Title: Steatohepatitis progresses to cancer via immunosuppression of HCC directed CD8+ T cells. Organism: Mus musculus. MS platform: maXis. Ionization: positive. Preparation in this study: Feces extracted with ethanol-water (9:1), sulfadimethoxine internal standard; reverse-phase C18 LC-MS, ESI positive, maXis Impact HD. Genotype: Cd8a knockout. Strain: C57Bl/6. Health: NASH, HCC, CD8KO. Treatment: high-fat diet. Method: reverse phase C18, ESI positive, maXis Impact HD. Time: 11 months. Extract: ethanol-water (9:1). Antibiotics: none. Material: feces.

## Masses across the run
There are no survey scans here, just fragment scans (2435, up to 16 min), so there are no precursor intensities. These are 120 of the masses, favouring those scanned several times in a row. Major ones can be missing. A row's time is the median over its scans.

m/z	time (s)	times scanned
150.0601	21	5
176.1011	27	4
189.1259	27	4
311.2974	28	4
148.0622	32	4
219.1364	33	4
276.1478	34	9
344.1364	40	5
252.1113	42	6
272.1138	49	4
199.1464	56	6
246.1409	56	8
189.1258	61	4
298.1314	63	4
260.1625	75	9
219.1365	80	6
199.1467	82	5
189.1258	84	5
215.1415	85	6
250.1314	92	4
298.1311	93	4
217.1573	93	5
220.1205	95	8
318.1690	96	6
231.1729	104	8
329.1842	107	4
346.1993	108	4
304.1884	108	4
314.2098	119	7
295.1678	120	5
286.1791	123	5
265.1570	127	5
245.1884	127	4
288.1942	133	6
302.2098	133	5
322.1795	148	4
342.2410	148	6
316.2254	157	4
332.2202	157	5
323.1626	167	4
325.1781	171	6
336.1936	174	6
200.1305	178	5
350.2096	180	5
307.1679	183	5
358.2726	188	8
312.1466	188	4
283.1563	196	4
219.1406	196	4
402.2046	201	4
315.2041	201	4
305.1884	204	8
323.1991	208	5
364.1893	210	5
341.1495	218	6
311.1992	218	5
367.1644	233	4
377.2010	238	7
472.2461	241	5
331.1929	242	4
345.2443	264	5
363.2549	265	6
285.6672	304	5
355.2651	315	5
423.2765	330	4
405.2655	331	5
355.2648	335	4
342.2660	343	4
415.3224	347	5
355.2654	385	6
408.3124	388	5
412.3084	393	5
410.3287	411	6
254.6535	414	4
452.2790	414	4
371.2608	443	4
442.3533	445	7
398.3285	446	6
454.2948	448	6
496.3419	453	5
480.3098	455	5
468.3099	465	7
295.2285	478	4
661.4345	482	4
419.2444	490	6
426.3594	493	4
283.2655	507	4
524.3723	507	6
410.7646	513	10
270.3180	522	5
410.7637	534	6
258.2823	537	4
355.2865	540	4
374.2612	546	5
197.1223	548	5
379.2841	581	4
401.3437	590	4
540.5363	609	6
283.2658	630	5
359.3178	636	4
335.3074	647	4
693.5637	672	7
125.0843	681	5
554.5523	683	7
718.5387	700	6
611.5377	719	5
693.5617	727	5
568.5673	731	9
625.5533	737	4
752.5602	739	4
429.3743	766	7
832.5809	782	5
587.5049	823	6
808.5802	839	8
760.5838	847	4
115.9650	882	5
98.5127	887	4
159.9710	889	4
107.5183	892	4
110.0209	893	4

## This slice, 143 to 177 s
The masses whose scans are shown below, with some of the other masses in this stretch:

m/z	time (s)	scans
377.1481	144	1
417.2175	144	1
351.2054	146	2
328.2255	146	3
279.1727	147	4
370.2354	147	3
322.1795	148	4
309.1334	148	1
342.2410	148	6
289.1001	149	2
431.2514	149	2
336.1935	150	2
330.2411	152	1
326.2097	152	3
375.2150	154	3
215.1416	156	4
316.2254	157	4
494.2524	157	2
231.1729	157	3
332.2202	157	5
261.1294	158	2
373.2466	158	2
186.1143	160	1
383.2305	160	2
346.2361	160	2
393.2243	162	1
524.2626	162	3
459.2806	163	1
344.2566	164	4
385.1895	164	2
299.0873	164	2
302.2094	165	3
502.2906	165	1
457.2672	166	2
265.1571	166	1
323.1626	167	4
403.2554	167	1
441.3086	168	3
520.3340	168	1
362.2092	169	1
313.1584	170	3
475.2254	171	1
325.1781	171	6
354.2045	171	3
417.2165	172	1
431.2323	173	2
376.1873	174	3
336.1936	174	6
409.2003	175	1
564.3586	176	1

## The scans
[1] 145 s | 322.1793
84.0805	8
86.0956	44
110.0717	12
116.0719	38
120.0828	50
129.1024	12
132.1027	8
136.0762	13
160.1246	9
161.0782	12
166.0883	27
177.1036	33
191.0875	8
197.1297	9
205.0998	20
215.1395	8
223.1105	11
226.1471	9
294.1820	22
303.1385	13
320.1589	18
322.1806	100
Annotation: Best ion formula, uncertain: C16H24N3O4+. This scan alone may not settle the call. (p = 0.72).
Peak assignments:
- 84.0805 = C5H10N+
- 86.0956 = C5H12N+
- 110.0717 = C5H8N3+
- 116.0719 = C5H10NO2+
- 120.0828 = C8H10N+
- 129.1024 = C6H13N2O+
- 132.1027 = C6H14NO2+
- 136.0762 = C8H10NO+
- 166.0883 = C9H12NO2+
- 177.1036 = C10H13N2O+
- 191.0875 = C15H11+
- 197.1297 = C10H17N2O2+
- 205.0998 = C11H13N2O2+
- 215.1395 = C10H19N2O3+
- 223.1105 = C11H15N2O3+ (C5H9NO lost)
- 226.1471 = C12H20NO3+ (C4H4N2O lost)
- 294.1820 = C15H24N3O3+ (CO lost)
- 322.1806 = C16H24N3O4+ precursor

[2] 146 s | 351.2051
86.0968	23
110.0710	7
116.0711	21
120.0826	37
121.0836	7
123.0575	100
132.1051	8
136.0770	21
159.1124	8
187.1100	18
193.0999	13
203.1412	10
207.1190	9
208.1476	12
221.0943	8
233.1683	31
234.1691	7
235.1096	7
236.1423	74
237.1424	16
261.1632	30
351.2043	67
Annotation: Likely formula C17H26N4O4 ([M+H]+, ion C17H27N4O4+). This scan alone may not settle the call. (p = 0.70).
Peak assignments:
- 86.0968 = C5H12N+
- 110.0710 = C5H8N3+
- 116.0711 = C5H10NO2+
- 120.0826 = C8H10N+
- 123.0575 = C6H7N2O+
- 136.0770 = C8H10NO+
- 159.1124 = C7H15N2O2+
- 187.1100 = C8H15N2O3+
- 193.0999 = C10H13N2O2+
- 203.1412 = C9H19N2O3+
- 221.0943 = C11H13N2O3+
- 233.1683 = C14H21N2O+
- 235.1096 = C12H15N2O3+
- 236.1423 = C12H18N3O2+
- 237.1424 = C16H17N2+
- 261.1632 = C15H21N2O2+ (C2H6N2O2 lost)
- 351.2043 = C17H27N4O4+ precursor

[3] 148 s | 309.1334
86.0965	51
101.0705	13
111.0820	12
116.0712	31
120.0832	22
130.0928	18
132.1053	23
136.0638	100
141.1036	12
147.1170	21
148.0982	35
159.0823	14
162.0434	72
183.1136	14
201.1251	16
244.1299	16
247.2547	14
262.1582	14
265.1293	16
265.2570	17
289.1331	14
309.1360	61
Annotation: Best ion formula, uncertain: C12H17N6O4+. This scan alone may not settle the call. (p = 0.63).
Peak assignments:
- 86.0965 = C5H12N+
- 111.0820 = C7H11O+
- 116.0712 = C5H10NO2+
- 120.0832 = C8H10N+
- 136.0638 = C5H6N5+
- 141.1036 = C7H13N2O+
- 148.0982 = C6H14NO3+
- 162.0434 = C6H4N5O+
- 183.1136 = C9H15N2O2+
- 309.1360 = C12H17N6O4+ precursor

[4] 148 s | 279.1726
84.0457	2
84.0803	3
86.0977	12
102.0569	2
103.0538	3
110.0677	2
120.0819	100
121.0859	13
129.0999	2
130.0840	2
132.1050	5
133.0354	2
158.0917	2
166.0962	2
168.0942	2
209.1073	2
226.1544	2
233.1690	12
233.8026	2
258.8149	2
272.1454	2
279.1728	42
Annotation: Tentatively H-Phe-Leu-OH, CC(C)CC(NC(=O)C(N)Cc1ccccc1)C(=O)O or a related isomer (C15H22N2O3, [M+H]+). (p = 0.53). Class: Carboxylic acids and derivatives.
Peak assignments:
- 86.0977 = C5H12N+
- 120.0819 = C8H10N+
- 233.1690 = C14H21N2O+ (CH2O2 lost)
- 279.1728 = C15H23N2O3+ precursor

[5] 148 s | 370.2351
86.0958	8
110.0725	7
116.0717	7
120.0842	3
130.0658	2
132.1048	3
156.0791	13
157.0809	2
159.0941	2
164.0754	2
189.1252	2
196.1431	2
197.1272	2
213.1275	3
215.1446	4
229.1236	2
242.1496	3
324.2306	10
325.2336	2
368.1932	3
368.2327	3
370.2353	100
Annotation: Best ion formula, uncertain: C18H32N3O5+. This scan alone may not settle the call. (p = 0.76).
Peak assignments:
- 86.0958 = C5H12N+
- 110.0725 = C5H8N3+
- 116.0717 = C5H10NO2+
- 130.0658 = C9H8N+
- 132.1048 = C6H14NO2+
- 156.0791 = C6H10N3O2+
- 159.0941 = C10H11N2+
- 189.1252 = C8H17N2O3+
- 215.1446 = C15H19O+
- 229.1236 = C15H17O2+
- 242.1496 = C11H20N3O3+
- 324.2306 = C17H30N3O3+ (CH2O2 lost)
- 370.2353 = C18H32N3O5+ precursor

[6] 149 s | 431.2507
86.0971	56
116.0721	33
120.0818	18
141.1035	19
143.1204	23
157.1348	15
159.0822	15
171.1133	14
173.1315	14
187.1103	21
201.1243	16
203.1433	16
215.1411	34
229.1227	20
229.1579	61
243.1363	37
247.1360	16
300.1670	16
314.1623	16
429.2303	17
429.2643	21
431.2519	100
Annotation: Likely formula C19H34N4O7 ([M+H]+, ion C19H35N4O7+). This scan alone may not settle the call. (p = 0.89).
Peak assignments:
- 86.0971 = C5H12N+
- 116.0721 = C5H10NO2+
- 120.0818 = C8H10N+
- 141.1035 = C7H13N2O+
- 143.1204 = C7H15N2O+
- 157.1348 = C8H17N2O+
- 159.0822 = C11H11O+
- 171.1133 = C8H15N2O2+
- 173.1315 = C8H17N2O2+
- 187.1103 = C8H15N2O3+
- 201.1243 = C9H17N2O3+
- 215.1411 = C10H19N2O3+
- 243.1363 = C11H19N2O4+
- 314.1623 = C15H24NO6+
- 431.2519 = C19H35N4O7+ precursor

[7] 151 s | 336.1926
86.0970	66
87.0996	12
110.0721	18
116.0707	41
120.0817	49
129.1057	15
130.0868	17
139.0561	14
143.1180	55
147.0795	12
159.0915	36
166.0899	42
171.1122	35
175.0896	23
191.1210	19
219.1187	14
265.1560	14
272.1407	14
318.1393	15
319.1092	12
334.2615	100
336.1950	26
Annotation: Best ion formula, uncertain: C17H26N3O4+. (p = 0.58).
Peak assignments:
- 86.0970 = C5H12N+
- 110.0721 = C5H8N3+
- 116.0707 = C5H10NO2+
- 120.0817 = C8H10N+
- 130.0868 = C6H12NO2+
- 139.0561 = C11H7+
- 143.1180 = C7H15N2O+
- 159.0915 = C10H11N2+
- 171.1122 = C8H15N2O2+
- 175.0896 = C10H11N2O+
- 191.1210 = C11H15N2O+
- 265.1560 = C14H21N2O3+ (C3H5NO lost)
- 272.1407 = C15H18N3O2+
- 336.1950 = C17H26N3O4+ precursor
Possible structures for C17H25N3O4 [M+H]+ (probability):
- Gly-Leu-Phe, CC(C)CC(NC(=O)CN)C(=O)NC(Cc1ccccc1)C(=O)O (21%)
- Leu-Gly-Phe, CC(C)CC(N)C(=O)NCC(=O)NC(Cc1ccccc1)C(=O)O (8%)
- Gly-Ile-Phe, CCC(C)C(NC(=O)CN)C(=O)NC(Cc1ccccc1)C(=O)O (6%)
- Ile-Gly-Phe, CCC(C)C(N)C(=O)NCC(=O)NC(Cc1ccccc1)C(=O)O (4%)
- none of these (61%)

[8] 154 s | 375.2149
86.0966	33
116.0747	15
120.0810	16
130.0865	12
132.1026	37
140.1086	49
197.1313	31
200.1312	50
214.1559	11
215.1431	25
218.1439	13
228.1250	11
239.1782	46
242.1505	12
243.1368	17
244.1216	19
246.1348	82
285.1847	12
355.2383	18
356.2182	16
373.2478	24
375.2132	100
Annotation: Best ion formula, uncertain: C17H31N2O7+. This scan alone may not settle the call. (p = 0.73).
Peak assignments:
- 86.0966 = C5H12N+
- 120.0810 = C8H10N+
- 130.0865 = C6H12NO2+
- 132.1026 = C6H14NO2+
- 140.1086 = C8H14NO+
- 197.1313 = C10H17N2O2+
- 200.1312 = C10H18NO3+
- 228.1250 = C11H18NO4+
- 239.1782 = C13H23N2O2+
- 243.1368 = C11H19N2O4+
- 244.1216 = C11H18NO5+
- 246.1348 = C11H20NO5+
- 285.1847 = C14H25N2O4+ (C3H6O3 lost)
- 375.2132 = C17H31N2O7+ precursor

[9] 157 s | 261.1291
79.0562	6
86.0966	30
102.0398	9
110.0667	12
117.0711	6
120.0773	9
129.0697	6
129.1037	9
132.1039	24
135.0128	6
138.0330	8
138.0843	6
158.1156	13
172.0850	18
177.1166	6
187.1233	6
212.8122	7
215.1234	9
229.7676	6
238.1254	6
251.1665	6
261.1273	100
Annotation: Best ion formula, uncertain: C11H21N2O3S+. (p = 0.79). Class: Carboxylic acids and derivatives. This scan alone may not settle the call.
Peak assignments:
- 79.0562 = C6H7+
- 86.0966 = C5H12N+
- 102.0398 = C4H8NS+
- 117.0711 = C9H9+
- 129.0697 = C10H9+
- 129.1037 = C6H13N2O+
- 132.1039 = C6H14NO2+
- 135.0128 = C4H7O3S+
- 215.1234 = C10H19N2OS+ (CH2O2 lost)
- 261.1273 = C11H21N2O3S+ precursor

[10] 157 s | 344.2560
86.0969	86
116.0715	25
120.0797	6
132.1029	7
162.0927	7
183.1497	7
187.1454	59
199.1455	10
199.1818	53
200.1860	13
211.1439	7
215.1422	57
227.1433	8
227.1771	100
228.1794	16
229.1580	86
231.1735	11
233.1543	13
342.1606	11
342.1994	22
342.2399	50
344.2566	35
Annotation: Tentatively Leu-Ile-Val, CCC(C)C(NC(=O)C(N)CC(C)C)C(=O)NC(C(=O)O)C(C)C or a related isomer (C17H33N3O4, [M+H]+). (p = 0.51).
Peak assignments:
- 86.0969 = C5H12N+
- 116.0715 = C5H10NO2+
- 132.1029 = C6H14NO2+
- 162.0927 = C10H12NO+
- 183.1497 = C10H19N2O+
- 187.1454 = C9H19N2O2+
- 199.1455 = C10H19N2O2+
- 199.1818 = C11H23N2O+
- 211.1439 = C11H19N2O2+
- 215.1422 = C10H19N2O3+
- 227.1771 = C12H23N2O2+
- 231.1735 = C11H23N2O3+
- 344.2566 = C17H34N3O4+ precursor

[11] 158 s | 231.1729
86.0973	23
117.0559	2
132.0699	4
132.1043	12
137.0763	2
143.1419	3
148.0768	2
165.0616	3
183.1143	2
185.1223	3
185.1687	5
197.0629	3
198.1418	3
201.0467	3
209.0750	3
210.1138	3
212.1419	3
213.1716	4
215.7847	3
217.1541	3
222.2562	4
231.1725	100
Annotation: Ion formula C11H23N2O3+; adduct and structure open. This scan alone may not settle the call.

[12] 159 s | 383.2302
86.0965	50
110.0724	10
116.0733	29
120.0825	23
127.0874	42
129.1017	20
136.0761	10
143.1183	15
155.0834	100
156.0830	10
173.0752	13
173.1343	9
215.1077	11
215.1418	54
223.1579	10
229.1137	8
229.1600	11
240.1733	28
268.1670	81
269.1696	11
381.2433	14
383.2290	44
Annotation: Likely formula C18H30N4O5 ([M+H]+, ion C18H31N4O5+). (p = 0.81).
Peak assignments:
- 86.0965 = C5H12N+
- 110.0724 = C5H8N3+
- 116.0733 = C5H10NO2+
- 120.0825 = C8H10N+
- 127.0874 = C6H11N2O+
- 129.1017 = C6H13N2O+
- 136.0761 = C8H10NO+
- 143.1183 = C7H15N2O+
- 155.0834 = C7H11N2O2+
- 156.0830 = C11H10N+
- 173.1343 = C13H17+
- 215.1418 = C10H19N2O3+
- 229.1600 = C16H21O+
- 240.1733 = C12H22N3O2+
- 268.1670 = C13H22N3O3+
- 383.2290 = C18H31N4O5+ precursor

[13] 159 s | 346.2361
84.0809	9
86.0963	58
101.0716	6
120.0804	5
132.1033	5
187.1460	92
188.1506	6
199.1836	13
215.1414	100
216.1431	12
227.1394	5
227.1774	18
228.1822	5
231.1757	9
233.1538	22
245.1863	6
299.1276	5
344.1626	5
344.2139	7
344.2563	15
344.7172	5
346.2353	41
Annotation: Tentatively Ile-Thr-Leu, CCC(C)C(N)C(=O)NC(C(=O)NC(CC(C)C)C(=O)O)C(C)O or a related isomer (C16H31N3O5, [M+H]+). (p = 0.50). Class: Polypeptides.
Peak assignments:
- 84.0809 = C5H10N+
- 86.0963 = C5H12N+
- 101.0716 = C4H9N2O+
- 120.0804 = C8H10N+
- 132.1033 = C6H14NO2+
- 187.1460 = C9H19N2O2+
- 199.1836 = C11H23N2O+
- 215.1414 = C10H19N2O3+
- 227.1394 = C11H19N2O3+
- 227.1774 = C12H23N2O2+
- 245.1863 = C12H25N2O3+
- 346.2353 = C16H32N3O5+ precursor

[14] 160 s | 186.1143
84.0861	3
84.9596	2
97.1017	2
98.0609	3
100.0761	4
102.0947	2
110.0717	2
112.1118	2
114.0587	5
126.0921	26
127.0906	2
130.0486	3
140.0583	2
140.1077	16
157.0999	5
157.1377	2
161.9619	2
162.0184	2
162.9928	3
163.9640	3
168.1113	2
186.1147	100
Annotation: Best ion formula, uncertain: C9H16NO3+. (p = 0.59).
Peak assignments:
- 97.1017 = C7H13+ (C2H3NO3 lost)
- 98.0609 = C5H8NO+ (C4H8O2 lost)
- 100.0761 = C5H10NO+ (C4H6O2 lost)
- 112.1118 = C7H14N+ (C2H2O3 lost)
- 126.0921 = C7H12NO+ (C2H4O2 lost)
- 140.1077 = C8H14NO+ (CH2O2 lost)
- 186.1147 = C9H16NO3+ precursor

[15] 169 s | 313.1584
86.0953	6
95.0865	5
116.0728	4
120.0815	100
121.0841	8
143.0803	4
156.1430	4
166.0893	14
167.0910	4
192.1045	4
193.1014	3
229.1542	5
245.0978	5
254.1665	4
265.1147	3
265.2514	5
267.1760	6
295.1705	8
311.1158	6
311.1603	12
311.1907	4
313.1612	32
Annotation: Tentatively Phe-Phe, NC(Cc1ccccc1)C(=O)NC(Cc1ccccc1)C(=O)O or a related isomer (C18H20N2O3, [M+H]+). This scan alone may not settle the call. (p = 0.51).
Peak assignments:
- 86.0953 = C5H12N+
- 95.0865 = C7H11+
- 116.0728 = C5H10NO2+
- 120.0815 = C8H10N+
- 166.0893 = C9H12NO2+
- 192.1045 = C11H14NO2+

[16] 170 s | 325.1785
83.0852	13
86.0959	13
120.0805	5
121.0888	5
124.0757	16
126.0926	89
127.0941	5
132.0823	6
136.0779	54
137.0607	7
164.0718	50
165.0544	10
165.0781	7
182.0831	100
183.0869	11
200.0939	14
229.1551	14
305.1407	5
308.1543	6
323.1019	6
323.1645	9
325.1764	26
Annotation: Best ion formula, uncertain: C16H25N2O5+. (p = 0.58).
Peak assignments:
- 83.0852 = C6H11+
- 86.0959 = C5H12N+
- 120.0805 = C8H10N+
- 124.0757 = C7H10NO+
- 126.0926 = C7H12NO+
- 132.0823 = C9H10N+
- 136.0779 = C8H10NO+
- 137.0607 = C8H9O2+
- 164.0718 = C9H10NO2+
- 165.0544 = C9H9O3+
- 182.0831 = C9H12NO3+
- 200.0939 = C9H14NO4+
- 229.1551 = C11H21N2O3+ (C5H4O2 lost)
- 308.1543 = C16H22NO5+ (NH3 lost)
- 325.1764 = C16H25N2O5+ precursor

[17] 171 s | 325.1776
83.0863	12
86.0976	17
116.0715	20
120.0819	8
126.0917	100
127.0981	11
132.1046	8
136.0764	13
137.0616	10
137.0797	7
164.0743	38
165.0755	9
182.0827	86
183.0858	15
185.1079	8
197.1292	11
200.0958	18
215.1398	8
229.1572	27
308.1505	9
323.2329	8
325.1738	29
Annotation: Best ion formula, uncertain: C16H25N2O5+. Another ion of the same compound would help confirm this. (p = 0.63).
Peak assignments:
- 83.0863 = C6H11+
- 86.0976 = C5H12N+
- 116.0715 = C5H10NO2+
- 120.0819 = C8H10N+
- 126.0917 = C7H12NO+
- 132.1046 = C6H14NO2+
- 136.0764 = C8H10NO+
- 137.0616 = C8H9O2+
- 182.0827 = C9H12NO3+
- 197.1292 = C10H17N2O2+
- 200.0958 = C9H14NO4+
- 215.1398 = C10H19N2O3+
- 229.1572 = C11H21N2O3+ (C5H4O2 lost)
- 308.1505 = C16H22NO5+ (NH3 lost)

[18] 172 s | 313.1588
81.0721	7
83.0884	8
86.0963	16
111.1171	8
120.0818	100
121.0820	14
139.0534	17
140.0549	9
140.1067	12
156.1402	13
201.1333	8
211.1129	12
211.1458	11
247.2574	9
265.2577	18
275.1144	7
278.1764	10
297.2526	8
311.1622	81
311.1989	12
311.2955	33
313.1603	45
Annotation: Best ion formula, uncertain: C18H21N2O3+. This scan alone may not settle the call.

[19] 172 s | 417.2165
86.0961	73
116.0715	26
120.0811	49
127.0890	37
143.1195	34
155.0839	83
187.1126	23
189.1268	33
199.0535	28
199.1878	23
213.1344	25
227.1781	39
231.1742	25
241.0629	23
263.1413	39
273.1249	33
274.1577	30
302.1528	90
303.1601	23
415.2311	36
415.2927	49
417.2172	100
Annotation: Likely formula C21H28N4O5 ([M+H]+, ion C21H29N4O5+). This scan alone may not settle the call. (p = 0.80).
Peak assignments:
- 86.0961 = C5H12N+
- 116.0715 = C5H10NO2+
- 120.0811 = C8H10N+
- 127.0890 = C6H11N2O+
- 143.1195 = C7H15N2O+
- 155.0839 = C7H11N2O2+
- 187.1126 = C13H15O+
- 199.0535 = C11H7N2O2+
- 213.1344 = C9H17N4O2+
- 227.1781 = C12H23N2O2+
- 241.0629 = C13H9N2O3+
- 263.1413 = C14H19N2O3+
- 273.1249 = C15H17N2O3+
- 274.1577 = C15H20N3O2+
- 302.1528 = C16H20N3O3+
- 417.2172 = C21H29N4O5+ precursor
Possible structures for C21H28N4O5 [M+H]+ (probability):
- NCC(=O)N1CCCC1C(=O)NC(Cc1ccccc1)C(=O)N1CCCC1C(=O)O (in silico) (11%)
- none of these (89%)

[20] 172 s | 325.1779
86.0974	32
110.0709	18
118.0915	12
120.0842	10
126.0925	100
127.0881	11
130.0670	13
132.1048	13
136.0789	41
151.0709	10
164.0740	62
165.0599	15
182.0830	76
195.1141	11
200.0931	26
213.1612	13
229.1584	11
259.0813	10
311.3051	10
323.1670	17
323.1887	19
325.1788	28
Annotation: Best ion formula, uncertain: C16H25N2O5+. Another ion of the same compound would help confirm this. (p = 0.67).
Peak assignments:
- 86.0974 = C5H12N+
- 126.0925 = C7H12NO+
- 127.0881 = C6H11N2O+
- 130.0670 = C9H8N+
- 132.1048 = C6H14NO2+
- 151.0709 = C4H11N2O4+
- 182.0830 = C9H12NO3+
- 195.1141 = C10H15N2O2+
- 200.0931 = C9H14NO4+
- 213.1612 = C11H21N2O2+
- 229.1584 = C11H21N2O3+ (C5H4O2 lost)
- 325.1788 = C16H25N2O5+ precursor

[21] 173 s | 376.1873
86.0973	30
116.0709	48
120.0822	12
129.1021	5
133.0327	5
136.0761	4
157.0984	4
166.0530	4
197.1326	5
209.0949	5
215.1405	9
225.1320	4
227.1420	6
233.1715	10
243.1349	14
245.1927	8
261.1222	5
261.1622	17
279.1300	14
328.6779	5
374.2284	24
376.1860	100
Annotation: Best ion formula, uncertain: C19H26N3O5+. This scan alone may not settle the call. (p = 0.64).
Peak assignments:
- 86.0973 = C5H12N+
- 116.0709 = C5H10NO2+
- 120.0822 = C8H10N+
- 129.1021 = C6H13N2O+
- 136.0761 = C8H10NO+
- 157.0984 = C7H13N2O2+
- 166.0530 = C8H8NO3+
- 197.1326 = C15H17+
- 209.0949 = C10H13N2O3+
- 215.1405 = C10H19N2O3+
- 227.1420 = C11H19N2O3+
- 243.1349 = C11H19N2O4+
- 245.1927 = C17H25O+
- 261.1622 = C15H21N2O2+
- 376.1860 = C19H26N3O5+ precursor

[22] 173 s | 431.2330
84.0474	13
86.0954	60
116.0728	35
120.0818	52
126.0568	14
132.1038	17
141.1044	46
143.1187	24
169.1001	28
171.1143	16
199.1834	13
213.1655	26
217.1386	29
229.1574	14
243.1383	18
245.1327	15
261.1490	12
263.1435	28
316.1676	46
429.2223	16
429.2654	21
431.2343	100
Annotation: Best ion formula, uncertain: C22H31N4O5+. This scan alone may not settle the call. (p = 0.79).
Peak assignments:
- 86.0954 = C5H12N+
- 116.0728 = C5H10NO2+
- 120.0818 = C8H10N+
- 126.0568 = C6H8NO2+
- 132.1038 = C6H14NO2+
- 141.1044 = C7H13N2O+
- 143.1187 = C7H15N2O+
- 169.1001 = C8H13N2O2+
- 171.1143 = C8H15N2O2+
- 199.1834 = C11H23N2O+
- 213.1655 = C16H21+
- 229.1574 = C11H21N2O3+
- 316.1676 = C17H22N3O3+
- 431.2343 = C22H31N4O5+ precursor

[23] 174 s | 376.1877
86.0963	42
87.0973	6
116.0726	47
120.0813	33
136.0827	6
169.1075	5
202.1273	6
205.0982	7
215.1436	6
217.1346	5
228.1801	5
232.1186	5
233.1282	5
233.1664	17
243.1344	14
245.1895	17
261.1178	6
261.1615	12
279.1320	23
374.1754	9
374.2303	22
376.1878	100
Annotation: Best ion formula, uncertain: C19H26N3O5+. This scan alone may not settle the call. (p = 0.68).
Peak assignments:
- 86.0963 = C5H12N+
- 116.0726 = C5H10NO2+
- 120.0813 = C8H10N+
- 205.0982 = C11H13N2O2+
- 215.1436 = C15H19O+
- 217.1346 = C13H17N2O+
- 232.1186 = C10H18NO5+
- 233.1664 = C14H21N2O+
- 243.1344 = C11H19N2O4+
- 245.1895 = C17H25O+
- 261.1615 = C15H21N2O2+
- 376.1878 = C19H26N3O5+ precursor

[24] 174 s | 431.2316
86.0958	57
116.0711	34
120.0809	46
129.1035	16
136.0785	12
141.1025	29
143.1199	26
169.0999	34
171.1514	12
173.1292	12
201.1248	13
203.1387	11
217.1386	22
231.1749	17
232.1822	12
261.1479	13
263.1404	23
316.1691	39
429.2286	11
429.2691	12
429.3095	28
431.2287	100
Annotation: Best ion formula, uncertain: C22H31N4O5+. This scan alone may not settle the call. (p = 0.75).
Peak assignments:
- 86.0958 = C5H12N+
- 116.0711 = C5H10NO2+
- 120.0809 = C8H10N+
- 129.1035 = C6H13N2O+
- 136.0785 = C8H10NO+
- 141.1025 = C7H13N2O+
- 143.1199 = C7H15N2O+
- 169.0999 = C8H13N2O2+
- 171.1514 = C9H19N2O+
- 173.1292 = C8H17N2O2+
- 201.1248 = C9H17N2O3+
- 203.1387 = C9H19N2O3+
- 232.1822 = C14H22N3+
- 263.1404 = C14H19N2O3+
- 316.1691 = C17H22N3O3+
- 431.2287 = C22H31N4O5+ precursor

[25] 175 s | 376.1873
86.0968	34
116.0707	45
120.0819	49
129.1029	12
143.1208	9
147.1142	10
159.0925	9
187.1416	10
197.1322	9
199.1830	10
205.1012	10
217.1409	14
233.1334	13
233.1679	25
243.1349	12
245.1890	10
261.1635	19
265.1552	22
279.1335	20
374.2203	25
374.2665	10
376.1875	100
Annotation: Best ion formula, uncertain: C19H26N3O5+. This scan alone may not settle the call. (p = 0.73).
Peak assignments:
- 86.0968 = C5H12N+
- 116.0707 = C5H10NO2+
- 120.0819 = C8H10N+
- 129.1029 = C6H13N2O+
- 143.1208 = C7H15N2O+
- 147.1142 = C6H15N2O2+
- 159.0925 = C10H11N2+
- 233.1334 = C18H17+
- 233.1679 = C14H21N2O+
- 243.1349 = C11H19N2O4+
- 261.1635 = C15H21N2O2+
- 265.1552 = C14H21N2O3+
- 279.1335 = C14H19N2O4+ (C5H7NO lost)
- 376.1875 = C19H26N3O5+ precursor

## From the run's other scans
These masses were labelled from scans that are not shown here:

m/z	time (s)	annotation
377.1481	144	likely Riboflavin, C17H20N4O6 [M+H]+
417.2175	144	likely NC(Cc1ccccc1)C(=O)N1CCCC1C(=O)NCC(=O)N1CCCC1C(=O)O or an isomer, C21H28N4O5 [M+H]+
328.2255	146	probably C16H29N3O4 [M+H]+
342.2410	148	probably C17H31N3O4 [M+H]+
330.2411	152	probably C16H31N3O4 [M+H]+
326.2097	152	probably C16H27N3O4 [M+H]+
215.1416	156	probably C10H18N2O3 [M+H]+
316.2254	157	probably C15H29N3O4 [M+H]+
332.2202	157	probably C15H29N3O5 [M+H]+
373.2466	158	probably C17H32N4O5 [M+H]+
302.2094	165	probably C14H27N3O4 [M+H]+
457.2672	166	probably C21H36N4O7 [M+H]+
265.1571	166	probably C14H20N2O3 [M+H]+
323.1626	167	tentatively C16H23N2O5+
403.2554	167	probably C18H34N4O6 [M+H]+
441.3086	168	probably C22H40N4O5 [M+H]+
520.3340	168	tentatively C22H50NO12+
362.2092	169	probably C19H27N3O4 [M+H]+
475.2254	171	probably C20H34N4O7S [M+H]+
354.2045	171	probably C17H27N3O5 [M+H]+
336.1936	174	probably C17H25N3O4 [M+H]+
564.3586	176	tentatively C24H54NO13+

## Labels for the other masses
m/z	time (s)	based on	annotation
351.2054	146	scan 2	probably C17H26N4O4 [M+H]+
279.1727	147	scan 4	tentatively H-Phe-Leu-OH or an isomer, C15H22N2O3 [M+H]+
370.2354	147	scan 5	tentatively C18H32N3O5+
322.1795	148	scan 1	tentatively C16H24N3O4+
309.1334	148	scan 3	tentatively C12H17N6O4+
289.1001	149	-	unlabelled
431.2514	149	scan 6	probably C19H34N4O7 [M+H]+
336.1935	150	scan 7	tentatively C17H26N3O4+
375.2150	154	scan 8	tentatively C17H31N2O7+
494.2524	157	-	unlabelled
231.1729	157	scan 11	probably C11H23N2O3+
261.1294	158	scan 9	tentatively C11H21N2O3S+
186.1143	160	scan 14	tentatively C9H16NO3+
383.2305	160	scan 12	probably C18H30N4O5 [M+H]+
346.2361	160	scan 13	tentatively Ile-Thr-Leu or an isomer, C16H31N3O5 [M+H]+
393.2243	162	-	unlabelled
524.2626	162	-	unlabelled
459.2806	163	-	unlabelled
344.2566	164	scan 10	tentatively Leu-Ile-Val or an isomer, C17H33N3O4 [M+H]+
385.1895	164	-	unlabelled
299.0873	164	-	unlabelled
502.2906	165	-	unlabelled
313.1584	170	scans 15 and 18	tentatively Phe-Phe or an isomer, C18H20N2O3 [M+H]+
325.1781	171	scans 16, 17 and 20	tentatively C16H25N2O5+
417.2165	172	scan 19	probably C21H28N4O5 [M+H]+
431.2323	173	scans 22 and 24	tentatively C22H31N4O5+
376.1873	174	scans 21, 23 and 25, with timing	tentatively C19H26N3O5+, though it may just be [M+Na]+ of the molecule that gives 354.2045 (C17H27N3O5)
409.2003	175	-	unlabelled